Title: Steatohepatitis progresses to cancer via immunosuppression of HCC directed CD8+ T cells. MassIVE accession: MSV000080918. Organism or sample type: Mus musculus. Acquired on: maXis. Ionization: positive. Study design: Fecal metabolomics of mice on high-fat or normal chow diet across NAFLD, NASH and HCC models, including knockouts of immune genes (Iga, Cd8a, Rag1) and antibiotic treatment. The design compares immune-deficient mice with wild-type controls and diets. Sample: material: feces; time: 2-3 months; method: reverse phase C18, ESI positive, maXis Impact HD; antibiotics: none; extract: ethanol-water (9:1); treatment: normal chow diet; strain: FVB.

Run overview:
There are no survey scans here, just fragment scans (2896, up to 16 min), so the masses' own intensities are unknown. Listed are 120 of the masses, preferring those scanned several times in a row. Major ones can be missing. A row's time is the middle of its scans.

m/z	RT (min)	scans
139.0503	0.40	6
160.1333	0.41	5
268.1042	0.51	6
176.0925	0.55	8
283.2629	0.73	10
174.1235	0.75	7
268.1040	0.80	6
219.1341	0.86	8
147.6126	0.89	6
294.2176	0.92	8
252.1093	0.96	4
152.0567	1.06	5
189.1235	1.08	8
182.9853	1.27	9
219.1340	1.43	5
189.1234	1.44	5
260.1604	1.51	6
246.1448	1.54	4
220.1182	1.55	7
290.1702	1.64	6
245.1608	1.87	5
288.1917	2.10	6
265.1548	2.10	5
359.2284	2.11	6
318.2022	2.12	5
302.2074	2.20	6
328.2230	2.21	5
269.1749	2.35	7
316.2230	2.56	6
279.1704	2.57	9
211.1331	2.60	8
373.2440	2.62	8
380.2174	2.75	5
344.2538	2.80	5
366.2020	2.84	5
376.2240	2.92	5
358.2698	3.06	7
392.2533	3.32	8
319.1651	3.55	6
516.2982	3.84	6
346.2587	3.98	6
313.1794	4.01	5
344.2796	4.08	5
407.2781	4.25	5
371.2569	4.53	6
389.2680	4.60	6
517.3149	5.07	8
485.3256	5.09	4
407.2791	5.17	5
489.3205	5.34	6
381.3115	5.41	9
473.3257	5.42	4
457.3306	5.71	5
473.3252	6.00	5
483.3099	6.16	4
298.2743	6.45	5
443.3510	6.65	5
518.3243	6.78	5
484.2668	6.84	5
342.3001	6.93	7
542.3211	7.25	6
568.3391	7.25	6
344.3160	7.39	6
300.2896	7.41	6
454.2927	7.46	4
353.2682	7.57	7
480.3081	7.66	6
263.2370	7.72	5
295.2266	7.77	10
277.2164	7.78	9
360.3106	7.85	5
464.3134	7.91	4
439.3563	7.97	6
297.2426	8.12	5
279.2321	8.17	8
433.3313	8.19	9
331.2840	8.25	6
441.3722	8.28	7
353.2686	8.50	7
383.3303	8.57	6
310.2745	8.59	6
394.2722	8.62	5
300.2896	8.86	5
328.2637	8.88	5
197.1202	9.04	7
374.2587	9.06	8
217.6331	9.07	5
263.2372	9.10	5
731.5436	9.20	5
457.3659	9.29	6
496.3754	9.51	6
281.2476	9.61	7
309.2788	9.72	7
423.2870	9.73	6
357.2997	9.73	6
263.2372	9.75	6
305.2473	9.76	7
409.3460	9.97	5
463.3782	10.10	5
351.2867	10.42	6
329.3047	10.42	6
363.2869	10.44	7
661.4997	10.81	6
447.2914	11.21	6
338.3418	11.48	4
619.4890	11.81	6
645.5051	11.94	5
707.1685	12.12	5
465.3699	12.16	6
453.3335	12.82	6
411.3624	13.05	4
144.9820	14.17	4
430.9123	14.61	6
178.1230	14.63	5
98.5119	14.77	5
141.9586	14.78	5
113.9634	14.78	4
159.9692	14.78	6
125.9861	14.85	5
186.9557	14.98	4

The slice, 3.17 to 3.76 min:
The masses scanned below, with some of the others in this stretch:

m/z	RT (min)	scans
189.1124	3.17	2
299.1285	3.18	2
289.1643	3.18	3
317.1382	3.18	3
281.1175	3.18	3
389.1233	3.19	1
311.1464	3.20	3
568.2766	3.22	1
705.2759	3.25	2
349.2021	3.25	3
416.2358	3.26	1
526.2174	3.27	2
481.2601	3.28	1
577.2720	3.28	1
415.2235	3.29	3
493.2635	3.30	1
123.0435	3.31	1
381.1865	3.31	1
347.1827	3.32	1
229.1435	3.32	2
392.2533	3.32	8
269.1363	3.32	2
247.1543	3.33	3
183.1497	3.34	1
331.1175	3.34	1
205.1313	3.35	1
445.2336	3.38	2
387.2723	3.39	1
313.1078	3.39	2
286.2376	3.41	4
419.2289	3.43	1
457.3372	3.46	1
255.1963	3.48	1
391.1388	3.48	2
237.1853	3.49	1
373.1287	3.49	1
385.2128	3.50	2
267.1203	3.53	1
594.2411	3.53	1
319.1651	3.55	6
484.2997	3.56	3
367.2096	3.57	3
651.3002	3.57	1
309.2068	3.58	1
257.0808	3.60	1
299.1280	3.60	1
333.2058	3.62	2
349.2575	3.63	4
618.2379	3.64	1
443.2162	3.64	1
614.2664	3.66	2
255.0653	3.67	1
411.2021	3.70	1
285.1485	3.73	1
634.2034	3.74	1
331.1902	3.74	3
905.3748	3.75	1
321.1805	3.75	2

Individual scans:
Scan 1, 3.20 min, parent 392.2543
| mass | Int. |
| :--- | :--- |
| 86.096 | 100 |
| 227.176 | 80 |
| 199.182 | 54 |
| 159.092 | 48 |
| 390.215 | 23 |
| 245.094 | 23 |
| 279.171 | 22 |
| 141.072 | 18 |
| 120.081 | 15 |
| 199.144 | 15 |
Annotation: Likely formula C21H33N3O4 ([M+H]+, ion C21H34N3O4+). (p = 0.82).
Annotated peaks:
  279.171 = C15H23N2O3+
  227.176 = C12H23N2O2+
  199.144 = C10H19N2O2+
  159.092 = C10H11N2+
  120.081 = C8H10N+
  86.096 = C5H12N+
Possible structures for C21H33N3O4 [M+H]+ (probability):
  Leu-Leu-Phe, CC(C)CC(N)C(=O)NC(CC(C)C)C(=O)NC(Cc1ccccc1)C(=O)O, p=0.15
  Ile-Leu-Phe, CCC(C)C(N)C(=O)NC(CC(C)C)C(=O)NC(Cc1ccccc1)C(=O)O, p=0.08
  CCCCC(N)C(=O)NC(CC(C)C)C(=O)NC(Cc1ccccc1)C(=O)O, p=0.06
  Leu-Ile-Phe, CCC(C)C(NC(=O)C(N)CC(C)C)C(=O)NC(Cc1ccccc1)C(=O)O, p=0.06
  Ile-Ile-Phe, CCC(C)C(N)C(=O)NC(C(=O)NC(Cc1ccccc1)C(=O)O)C(C)CC, p=0.06
  something else, p=0.59

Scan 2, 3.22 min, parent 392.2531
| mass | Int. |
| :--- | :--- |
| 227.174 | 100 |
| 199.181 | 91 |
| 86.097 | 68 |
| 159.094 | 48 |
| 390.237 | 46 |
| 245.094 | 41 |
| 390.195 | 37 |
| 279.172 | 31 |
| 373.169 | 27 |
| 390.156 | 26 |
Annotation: Best ion formula, uncertain: C21H34N3O4+.

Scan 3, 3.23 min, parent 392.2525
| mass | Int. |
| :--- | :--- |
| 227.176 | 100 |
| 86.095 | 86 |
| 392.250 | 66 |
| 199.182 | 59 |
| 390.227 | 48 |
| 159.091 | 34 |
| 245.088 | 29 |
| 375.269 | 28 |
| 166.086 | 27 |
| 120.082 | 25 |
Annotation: By mass alone: 159.091 C10H11N2+. Commonly read as 159.091 (tryptophan immonium), though other structures fit. Formula: undetermined. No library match.

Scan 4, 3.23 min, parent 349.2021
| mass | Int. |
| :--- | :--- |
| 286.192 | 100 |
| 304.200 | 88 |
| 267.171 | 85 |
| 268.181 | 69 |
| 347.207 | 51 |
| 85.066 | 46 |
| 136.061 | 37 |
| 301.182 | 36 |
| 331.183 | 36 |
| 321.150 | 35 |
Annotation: The ion is C20H29O5+. A better scan would help confirm this. Some main peaks are unassigned, so the spectrum may be mixed.

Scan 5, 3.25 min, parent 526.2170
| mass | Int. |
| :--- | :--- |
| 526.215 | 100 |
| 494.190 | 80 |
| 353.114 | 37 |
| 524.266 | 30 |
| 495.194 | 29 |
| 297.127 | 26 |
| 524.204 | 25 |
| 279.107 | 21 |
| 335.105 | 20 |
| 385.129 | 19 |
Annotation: Precursor loses CH4O to 494.190. Formula: undetermined. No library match.

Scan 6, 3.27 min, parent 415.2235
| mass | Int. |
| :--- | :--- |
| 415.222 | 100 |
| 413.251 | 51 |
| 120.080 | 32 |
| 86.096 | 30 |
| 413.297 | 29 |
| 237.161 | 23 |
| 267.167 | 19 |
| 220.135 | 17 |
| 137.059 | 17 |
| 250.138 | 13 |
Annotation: The ion is C23H31N2O5+. A better scan would help confirm this.

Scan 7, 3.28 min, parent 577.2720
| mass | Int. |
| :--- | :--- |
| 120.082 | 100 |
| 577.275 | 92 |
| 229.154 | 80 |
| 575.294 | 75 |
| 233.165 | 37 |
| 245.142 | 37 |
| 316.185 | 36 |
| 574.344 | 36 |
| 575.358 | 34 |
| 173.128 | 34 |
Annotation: By mass alone: 120.082 C8H10N+. Commonly read as 120.082 (phenylalanine immonium), though other structures fit. Formula: undetermined. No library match.

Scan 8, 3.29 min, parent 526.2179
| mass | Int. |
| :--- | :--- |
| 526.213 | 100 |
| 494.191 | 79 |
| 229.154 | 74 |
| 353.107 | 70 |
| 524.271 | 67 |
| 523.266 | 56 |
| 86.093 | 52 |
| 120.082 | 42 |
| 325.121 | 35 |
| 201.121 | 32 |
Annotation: Precursor loses CH4O to 494.191. Formula: undetermined. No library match.

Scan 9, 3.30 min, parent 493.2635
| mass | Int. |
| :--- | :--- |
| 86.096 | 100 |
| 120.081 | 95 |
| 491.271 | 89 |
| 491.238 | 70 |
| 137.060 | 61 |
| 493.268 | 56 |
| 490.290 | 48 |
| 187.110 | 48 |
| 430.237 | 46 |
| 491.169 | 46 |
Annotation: By mass alone: 120.081 C8H10N+, 86.096 C5H12N+. Commonly read as 120.081 (phenylalanine immonium), 86.096 (leucine or isoleucine immonium), though other structures fit. Formula: undetermined. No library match.

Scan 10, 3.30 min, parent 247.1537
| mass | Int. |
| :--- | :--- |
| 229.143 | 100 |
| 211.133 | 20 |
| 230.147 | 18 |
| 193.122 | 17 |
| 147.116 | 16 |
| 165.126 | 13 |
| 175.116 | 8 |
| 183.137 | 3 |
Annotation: The ion is C12H23O5+. Another ion of the same compound would help confirm this. (p = 0.97).
Annotated peaks:
  229.143 = C12H21O4+ loss of H2O
  211.133 = C12H19O3+ loss of 2 H2O
  193.122 = C12H17O2+ loss of 3 H2O

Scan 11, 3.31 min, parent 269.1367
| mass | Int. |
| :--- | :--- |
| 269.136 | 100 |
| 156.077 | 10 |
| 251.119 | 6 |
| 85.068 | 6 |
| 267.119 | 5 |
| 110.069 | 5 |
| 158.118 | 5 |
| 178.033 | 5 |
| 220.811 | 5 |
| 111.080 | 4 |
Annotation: Best ion formula, uncertain: C12H22NaO5+. Another ion of the same compound would help confirm this.

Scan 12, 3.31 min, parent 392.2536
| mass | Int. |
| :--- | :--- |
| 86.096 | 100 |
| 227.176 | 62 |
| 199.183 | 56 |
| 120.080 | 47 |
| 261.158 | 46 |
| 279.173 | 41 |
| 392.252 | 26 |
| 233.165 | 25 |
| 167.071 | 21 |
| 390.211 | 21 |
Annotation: Best ion formula, uncertain: C21H34N3O4+. (p = 0.59).
Annotated peaks:
  392.252 = C21H34N3O4+ (precursor)
  261.158 = C15H21N2O2+
  233.165 = C14H21N2O+
  227.176 = C12H23N2O2+
  167.071 = C9H11O3+
  120.080 = C8H10N+
  86.096 = C5H12N+
Possible structures for C21H33N3O4 [M+H]+ (probability):
  Leu-Leu-Phe, CC(C)CC(N)C(=O)NC(CC(C)C)C(=O)NC(Cc1ccccc1)C(=O)O, p=0.14
  Ile-Phe-Leu, CCC(C)C(N)C(=O)NC(Cc1ccccc1)C(=O)NC(CC(C)C)C(=O)O, p=0.06
  Leu-Phe-Leu, CC(C)CC(N)C(=O)NC(Cc1ccccc1)C(=O)NC(CC(C)C)C(=O)O, p=0.06
  Ile-Leu-Phe, CCC(C)C(N)C(=O)NC(CC(C)C)C(=O)NC(Cc1ccccc1)C(=O)O, p=0.06
  Ile-Phe-Ile, CCC(C)C(N)C(=O)NC(Cc1ccccc1)C(=O)NC(C(=O)O)C(C)CC, p=0.05
  something else, p=0.63

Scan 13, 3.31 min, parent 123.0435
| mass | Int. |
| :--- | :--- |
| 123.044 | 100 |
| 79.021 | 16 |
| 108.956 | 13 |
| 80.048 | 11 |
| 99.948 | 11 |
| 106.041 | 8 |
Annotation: Best ion formula, uncertain: C7H7O2+. May be an in-source fragment.

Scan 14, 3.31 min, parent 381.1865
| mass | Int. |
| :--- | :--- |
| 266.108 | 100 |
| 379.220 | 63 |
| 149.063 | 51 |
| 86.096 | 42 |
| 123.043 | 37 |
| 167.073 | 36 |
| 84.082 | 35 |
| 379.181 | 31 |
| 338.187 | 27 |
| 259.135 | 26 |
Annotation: By mass alone: 86.096 C5H12N+, 84.082 C5H10N+. Commonly read as 86.096 (leucine or isoleucine immonium), 84.082 (lysine or pipecolate immonium), though other structures fit. Formula: undetermined. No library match.

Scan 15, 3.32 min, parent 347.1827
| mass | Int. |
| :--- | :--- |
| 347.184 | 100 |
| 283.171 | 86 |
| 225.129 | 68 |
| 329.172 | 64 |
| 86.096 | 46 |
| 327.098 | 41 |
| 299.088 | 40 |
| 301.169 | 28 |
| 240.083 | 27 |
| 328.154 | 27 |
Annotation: Precursor loses H2O to 329.172. By mass alone: 86.096 C5H12N+. Commonly read as 86.096 (leucine or isoleucine immonium), though other structures fit. Formula: undetermined. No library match.

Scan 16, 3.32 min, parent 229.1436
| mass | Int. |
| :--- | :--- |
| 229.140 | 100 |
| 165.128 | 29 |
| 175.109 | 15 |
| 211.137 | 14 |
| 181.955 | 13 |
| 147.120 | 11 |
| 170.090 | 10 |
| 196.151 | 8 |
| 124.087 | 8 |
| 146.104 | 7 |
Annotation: Precursor loses CH2O2 + H2O to 165.128. Formula: undetermined. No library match.

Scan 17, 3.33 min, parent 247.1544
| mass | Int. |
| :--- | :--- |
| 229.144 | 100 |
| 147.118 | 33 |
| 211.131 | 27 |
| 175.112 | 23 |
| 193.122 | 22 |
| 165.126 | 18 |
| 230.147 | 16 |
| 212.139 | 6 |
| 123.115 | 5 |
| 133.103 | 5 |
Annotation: The ion is C12H23O5+. Another ion of the same compound would help confirm this. (p = 0.97).
Annotated peaks:
  229.144 = C12H21O4+ loss of H2O
  193.122 = C12H17O2+ loss of 3 H2O
  175.112 = C12H15O+

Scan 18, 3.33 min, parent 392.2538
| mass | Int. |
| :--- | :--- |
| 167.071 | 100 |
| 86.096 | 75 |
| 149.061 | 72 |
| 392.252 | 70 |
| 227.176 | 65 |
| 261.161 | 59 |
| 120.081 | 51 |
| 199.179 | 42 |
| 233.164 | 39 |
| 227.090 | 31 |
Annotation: Best ion formula, uncertain: C21H34N3O4+. (p = 0.61).
Annotated peaks:
  392.252 = C21H34N3O4+ (precursor)
  261.161 = C15H21N2O2+
  233.164 = C14H21N2O+
  227.176 = C12H23N2O2+
  227.090 = C9H13N3O4+•
  167.071 = C9H11O3+
  120.081 = C8H10N+
  86.096 = C5H12N+
Possible structures for C21H33N3O4 [M+H]+ (probability):
  Leu-Phe-Leu, CC(C)CC(N)C(=O)NC(Cc1ccccc1)C(=O)NC(CC(C)C)C(=O)O, p=0.08
  Ile-Phe-Leu, CCC(C)C(N)C(=O)NC(Cc1ccccc1)C(=O)NC(CC(C)C)C(=O)O, p=0.07
  Leu-Phe-Ile, CCC(C)C(NC(=O)C(Cc1ccccc1)NC(=O)C(N)CC(C)C)C(=O)O, p=0.05
  Leu-Leu-Phe, CC(C)CC(N)C(=O)NC(CC(C)C)C(=O)NC(Cc1ccccc1)C(=O)O, p=0.04
  Ile-Phe-Ile, CCC(C)C(N)C(=O)NC(Cc1ccccc1)C(=O)NC(C(=O)O)C(C)CC, p=0.04
  something else, p=0.72

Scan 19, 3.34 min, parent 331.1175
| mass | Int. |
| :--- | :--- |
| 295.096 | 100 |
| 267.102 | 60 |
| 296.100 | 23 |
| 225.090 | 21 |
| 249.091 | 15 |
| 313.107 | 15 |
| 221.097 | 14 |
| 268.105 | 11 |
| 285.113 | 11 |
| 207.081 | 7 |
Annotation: Likely formula C18H18O6 ([M+H]+, ion C18H19O6+). (p = 0.89).
Annotated peaks:
  313.107 = C18H17O5+ loss of H2O
  295.096 = C18H15O4+ loss of 2 H2O
  285.113 = C17H17O4+ loss of CH2O2
  267.102 = C17H15O3+ loss of CH2O2 + H2O
  249.091 = C17H13O2+
  225.090 = C15H13O2+
  221.097 = C16H13O+
  207.081 = C15H11O+
Possible structures for C18H18O6 [M+H]+ (probability):
  O=C(O)CCc1ccc(O)c(-c2cc(CCC(=O)O)ccc2O)c1, p=0.26
  O=C(O)CCc1ccc(Oc2cc(CCC(=O)O)ccc2O)cc1, p=0.08
  something else, p=0.66

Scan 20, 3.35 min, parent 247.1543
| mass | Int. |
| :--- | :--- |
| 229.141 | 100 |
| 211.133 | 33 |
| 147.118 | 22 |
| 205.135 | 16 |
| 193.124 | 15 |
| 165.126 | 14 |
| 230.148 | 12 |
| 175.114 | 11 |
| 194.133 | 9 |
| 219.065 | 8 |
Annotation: Best ion formula, uncertain: C12H23O5+. A better scan would help confirm this.

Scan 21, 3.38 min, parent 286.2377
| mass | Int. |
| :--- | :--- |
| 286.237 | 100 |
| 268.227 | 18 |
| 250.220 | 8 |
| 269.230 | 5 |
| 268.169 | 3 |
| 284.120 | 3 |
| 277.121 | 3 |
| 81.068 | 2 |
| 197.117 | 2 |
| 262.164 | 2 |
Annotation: The ion is C16H32NO3+.

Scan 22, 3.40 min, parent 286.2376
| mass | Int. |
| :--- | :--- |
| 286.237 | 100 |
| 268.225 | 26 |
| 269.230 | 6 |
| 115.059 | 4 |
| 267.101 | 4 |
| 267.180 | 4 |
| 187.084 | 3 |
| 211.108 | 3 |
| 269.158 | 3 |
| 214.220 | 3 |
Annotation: Best ion formula, uncertain: C16H32NO3+.

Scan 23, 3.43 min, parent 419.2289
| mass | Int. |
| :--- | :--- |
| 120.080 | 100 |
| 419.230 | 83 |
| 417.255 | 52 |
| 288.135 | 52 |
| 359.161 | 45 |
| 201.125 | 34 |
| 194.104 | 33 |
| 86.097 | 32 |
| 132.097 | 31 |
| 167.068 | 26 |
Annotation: Best ion formula, uncertain: C21H31N4O5+. (p = 0.57).
Annotated peaks:
  419.230 = C21H31N4O5+ (precursor)
  359.161 = C19H23N2O5+ loss of C2H8N2
  288.135 = C15H18N3O3+
  167.068 = C7H9N3O2+•
  120.080 = C8H10N+
  86.097 = C5H12N+

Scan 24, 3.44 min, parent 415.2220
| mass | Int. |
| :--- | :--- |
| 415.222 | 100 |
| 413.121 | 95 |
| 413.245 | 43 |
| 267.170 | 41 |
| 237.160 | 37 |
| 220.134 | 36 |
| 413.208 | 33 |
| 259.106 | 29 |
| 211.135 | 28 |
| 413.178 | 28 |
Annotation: The ion is C23H31N2O5+. A better scan would help confirm this.

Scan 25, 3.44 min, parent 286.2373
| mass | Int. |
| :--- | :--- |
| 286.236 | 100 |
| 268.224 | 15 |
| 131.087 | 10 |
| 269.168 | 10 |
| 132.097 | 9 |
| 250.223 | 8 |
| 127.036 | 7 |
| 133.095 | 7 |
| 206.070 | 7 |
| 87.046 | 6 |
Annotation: Best ion formula, uncertain: C16H32NO3+.

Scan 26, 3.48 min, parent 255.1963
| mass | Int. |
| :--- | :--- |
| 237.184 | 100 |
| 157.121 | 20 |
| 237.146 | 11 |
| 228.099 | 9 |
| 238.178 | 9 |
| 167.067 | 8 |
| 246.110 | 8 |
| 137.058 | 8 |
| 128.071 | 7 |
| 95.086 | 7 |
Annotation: The ion is C15H27O3+. (p = 0.95).
Annotated peaks:
  237.184 = C15H25O2+ loss of H2O
  95.086 = C7H11+

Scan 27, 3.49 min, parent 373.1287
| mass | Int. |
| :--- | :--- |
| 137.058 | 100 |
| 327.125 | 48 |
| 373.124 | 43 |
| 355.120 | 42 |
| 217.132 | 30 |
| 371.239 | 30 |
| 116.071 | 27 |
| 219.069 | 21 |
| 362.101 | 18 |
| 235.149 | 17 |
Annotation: Precursor loses H2O to 355.120. By mass alone: 116.071 C5H10NO2+. Formula: undetermined. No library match.

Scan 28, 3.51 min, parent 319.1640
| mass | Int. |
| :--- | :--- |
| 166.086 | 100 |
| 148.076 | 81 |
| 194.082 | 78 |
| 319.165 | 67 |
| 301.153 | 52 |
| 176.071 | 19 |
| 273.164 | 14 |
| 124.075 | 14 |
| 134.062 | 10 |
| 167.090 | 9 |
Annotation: Likely formula C17H22N2O4 ([M+H]+, ion C17H23N2O4+). (p = 0.92).
Annotated peaks:
  319.165 = C17H23N2O4+ (precursor)
  301.153 = C17H21N2O3+ loss of H2O
  194.082 = C10H12NO3+
  176.071 = C10H10NO2+
  166.086 = C9H12NO2+
  148.076 = C9H10NO+
  124.075 = C7H10NO+

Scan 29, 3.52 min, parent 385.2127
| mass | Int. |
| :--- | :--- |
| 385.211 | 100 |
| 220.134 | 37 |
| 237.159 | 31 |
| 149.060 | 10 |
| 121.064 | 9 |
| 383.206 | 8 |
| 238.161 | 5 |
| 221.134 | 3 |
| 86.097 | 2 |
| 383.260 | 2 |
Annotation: The ion is C22H29N2O4+. (p = 0.99).
Annotated peaks:
  385.211 = C22H29N2O4+ (precursor)
  237.159 = C13H21N2O2+
  220.134 = C13H18NO2+
  149.060 = C9H9O2+
  121.064 = C8H9O+
  86.097 = C5H12N+

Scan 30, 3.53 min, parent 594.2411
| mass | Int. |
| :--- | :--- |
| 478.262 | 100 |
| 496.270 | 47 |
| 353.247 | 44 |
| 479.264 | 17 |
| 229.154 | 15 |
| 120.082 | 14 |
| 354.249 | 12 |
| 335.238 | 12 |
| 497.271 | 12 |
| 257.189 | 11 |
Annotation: Likely formula C26H43NO10S2 ([M+H]+, ion C26H44NO10S2+). (p = 0.82). Class: Steroids and steroid derivatives.
Annotated peaks:
  478.262 = C22H40NO10+
  353.247 = C24H33O2+
  335.238 = C24H31O+
  257.189 = C18H25O+

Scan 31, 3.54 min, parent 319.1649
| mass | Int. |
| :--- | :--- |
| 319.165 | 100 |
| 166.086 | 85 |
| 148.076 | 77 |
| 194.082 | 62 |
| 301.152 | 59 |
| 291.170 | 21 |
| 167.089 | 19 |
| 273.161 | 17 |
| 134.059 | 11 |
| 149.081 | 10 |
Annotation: The ion is C17H23N2O4+. (p = 1.00).
Annotated peaks:
  319.165 = C17H23N2O4+ (precursor)
  291.170 = C16H23N2O3+ loss of CO
  273.161 = C16H21N2O2+ loss of CH2O2
  194.082 = C10H12NO3+
  166.086 = C9H12NO2+
  148.076 = C9H10NO+
  134.059 = C8H8NO+

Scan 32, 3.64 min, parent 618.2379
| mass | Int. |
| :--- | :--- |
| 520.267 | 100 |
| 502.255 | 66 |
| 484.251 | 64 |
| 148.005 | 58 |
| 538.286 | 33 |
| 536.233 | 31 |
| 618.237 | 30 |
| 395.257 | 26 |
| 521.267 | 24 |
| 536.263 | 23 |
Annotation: Likely formula C26H45NO10S2 ([M+Na]+, ion C26H45NNaO10S2+). (p = 0.91). Class: Steroids and steroid derivatives.
Annotated peaks:
  618.237 = C26H45NNaO10S2+ (precursor)
  521.267 = C24H43NO9S+•
  148.005 = C2H7NNaO3S+
Possible structures for C26H45NO10S2 [M+Na]+ (probability):
  3-Sulfocholyltaurine, CC(CCC(=O)NCCS(=O)(=O)O)C1CCC2C3C(O)CC4CC(OS(=O)(=O)O)CCC4(C)C3CC(O)C12C, p=0.08
  CC(CCC(=O)NCCS(=O)(=O)O)C1CCC2C3C(OS(=O)(=O)O)CC4CC(O)CCC4(C)C3CC(O)C12C, p=0.04
  something else, p=0.88

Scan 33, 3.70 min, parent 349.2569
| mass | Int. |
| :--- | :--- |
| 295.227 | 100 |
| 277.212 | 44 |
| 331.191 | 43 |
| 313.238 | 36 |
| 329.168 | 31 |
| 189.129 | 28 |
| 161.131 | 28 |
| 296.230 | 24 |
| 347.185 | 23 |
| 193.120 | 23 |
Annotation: Best ion formula, uncertain: C18H37O6+. A better scan would help confirm this. Some main peaks are unassigned, so the spectrum may be mixed.

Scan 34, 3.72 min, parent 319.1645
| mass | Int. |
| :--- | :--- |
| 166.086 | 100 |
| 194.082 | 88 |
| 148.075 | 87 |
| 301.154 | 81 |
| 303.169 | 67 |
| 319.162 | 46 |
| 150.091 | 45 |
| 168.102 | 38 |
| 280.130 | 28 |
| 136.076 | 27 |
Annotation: Likely formula C17H22N2O4 ([M+H]+, ion C17H23N2O4+). (p = 0.80).
Annotated peaks:
  319.162 = C17H23N2O4+ (precursor)
  301.154 = C17H21N2O3+ loss of H2O
  194.082 = C10H12NO3+
  168.102 = C9H14NO2+
  166.086 = C9H12NO2+
  150.091 = C9H12NO+
  148.075 = C9H10NO+
  136.076 = C8H10NO+
Possible structures for C17H22N2O4 [M+H]+ (probability):
  CCc1c(Cc2[nH]c(C(=O)O)c(C)c2CC)[nH]c(C(=O)O)c1C, p=0.20
  something else, p=0.80

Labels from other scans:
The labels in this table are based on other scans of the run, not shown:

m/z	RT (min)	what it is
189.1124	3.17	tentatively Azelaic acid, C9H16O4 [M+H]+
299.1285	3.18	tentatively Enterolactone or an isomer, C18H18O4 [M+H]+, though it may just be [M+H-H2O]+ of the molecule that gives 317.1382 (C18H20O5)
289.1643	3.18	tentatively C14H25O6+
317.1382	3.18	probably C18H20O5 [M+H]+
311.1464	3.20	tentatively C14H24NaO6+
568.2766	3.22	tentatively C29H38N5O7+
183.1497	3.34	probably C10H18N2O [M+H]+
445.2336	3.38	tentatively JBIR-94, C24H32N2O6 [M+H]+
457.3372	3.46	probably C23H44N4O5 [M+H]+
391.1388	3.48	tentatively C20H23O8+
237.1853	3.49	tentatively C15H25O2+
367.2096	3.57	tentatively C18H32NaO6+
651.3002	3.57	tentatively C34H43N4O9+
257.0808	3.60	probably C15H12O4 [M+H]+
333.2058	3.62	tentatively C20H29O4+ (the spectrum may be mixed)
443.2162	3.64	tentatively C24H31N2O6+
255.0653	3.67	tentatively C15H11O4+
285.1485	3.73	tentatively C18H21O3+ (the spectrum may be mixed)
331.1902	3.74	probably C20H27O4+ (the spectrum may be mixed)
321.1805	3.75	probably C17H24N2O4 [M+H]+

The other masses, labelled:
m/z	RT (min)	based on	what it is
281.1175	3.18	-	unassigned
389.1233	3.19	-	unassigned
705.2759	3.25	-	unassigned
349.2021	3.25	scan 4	probably C20H29O5+ (the spectrum may be mixed)
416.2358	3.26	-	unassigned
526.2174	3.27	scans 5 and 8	unassigned
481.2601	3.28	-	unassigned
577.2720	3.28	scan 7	unassigned
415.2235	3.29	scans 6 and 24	probably C23H31N2O5+
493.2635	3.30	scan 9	unassigned
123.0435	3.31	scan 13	tentatively C7H7O2+
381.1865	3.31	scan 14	unassigned
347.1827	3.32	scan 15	unassigned
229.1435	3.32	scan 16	unassigned
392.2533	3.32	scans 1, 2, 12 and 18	probably C21H33N3O4 [M+H]+
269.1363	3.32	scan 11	tentatively C12H22NaO5+
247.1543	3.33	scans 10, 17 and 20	probably C12H23O5+
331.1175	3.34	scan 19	probably C18H18O6 [M+H]+
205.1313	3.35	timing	probably [M+Na]+ of the molecule that gives 183.1497 (C10H18N2O)
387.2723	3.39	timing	probably [2M+Na]+ of the molecule that gives 183.1497 (C10H18N2O)
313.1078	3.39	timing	probably [M+H-H2O]+ of the molecule that gives 331.1175 (C18H18O6)
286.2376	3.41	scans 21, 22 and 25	probably C16H32NO3+
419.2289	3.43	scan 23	tentatively C21H31N4O5+
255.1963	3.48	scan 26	C15H27O3+
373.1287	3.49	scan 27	unassigned
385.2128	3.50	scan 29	C22H29N2O4+
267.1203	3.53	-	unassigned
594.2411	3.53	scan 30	probably C26H43NO10S2 [M+H]+
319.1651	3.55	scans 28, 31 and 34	probably C17H22N2O4 [M+H]+
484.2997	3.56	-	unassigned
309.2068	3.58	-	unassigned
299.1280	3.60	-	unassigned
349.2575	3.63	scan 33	tentatively C18H37O6+ (the spectrum may be mixed)
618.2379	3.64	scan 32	probably C26H45NO10S2 [M+Na]+
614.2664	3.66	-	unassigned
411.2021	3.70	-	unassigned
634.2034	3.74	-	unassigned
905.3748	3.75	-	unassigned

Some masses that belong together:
- At 3.34 min, 3 masses probably come from one molecule, C10H18N2O: 183.1497 [M+H]+, 205.1313 [M+Na]+ and 387.2723 [2M+Na]+.
- At 3.34 min, 2 masses probably come from one molecule, C18H18O6: 331.1175 [M+H]+ and 313.1078 [M+H-H2O]+.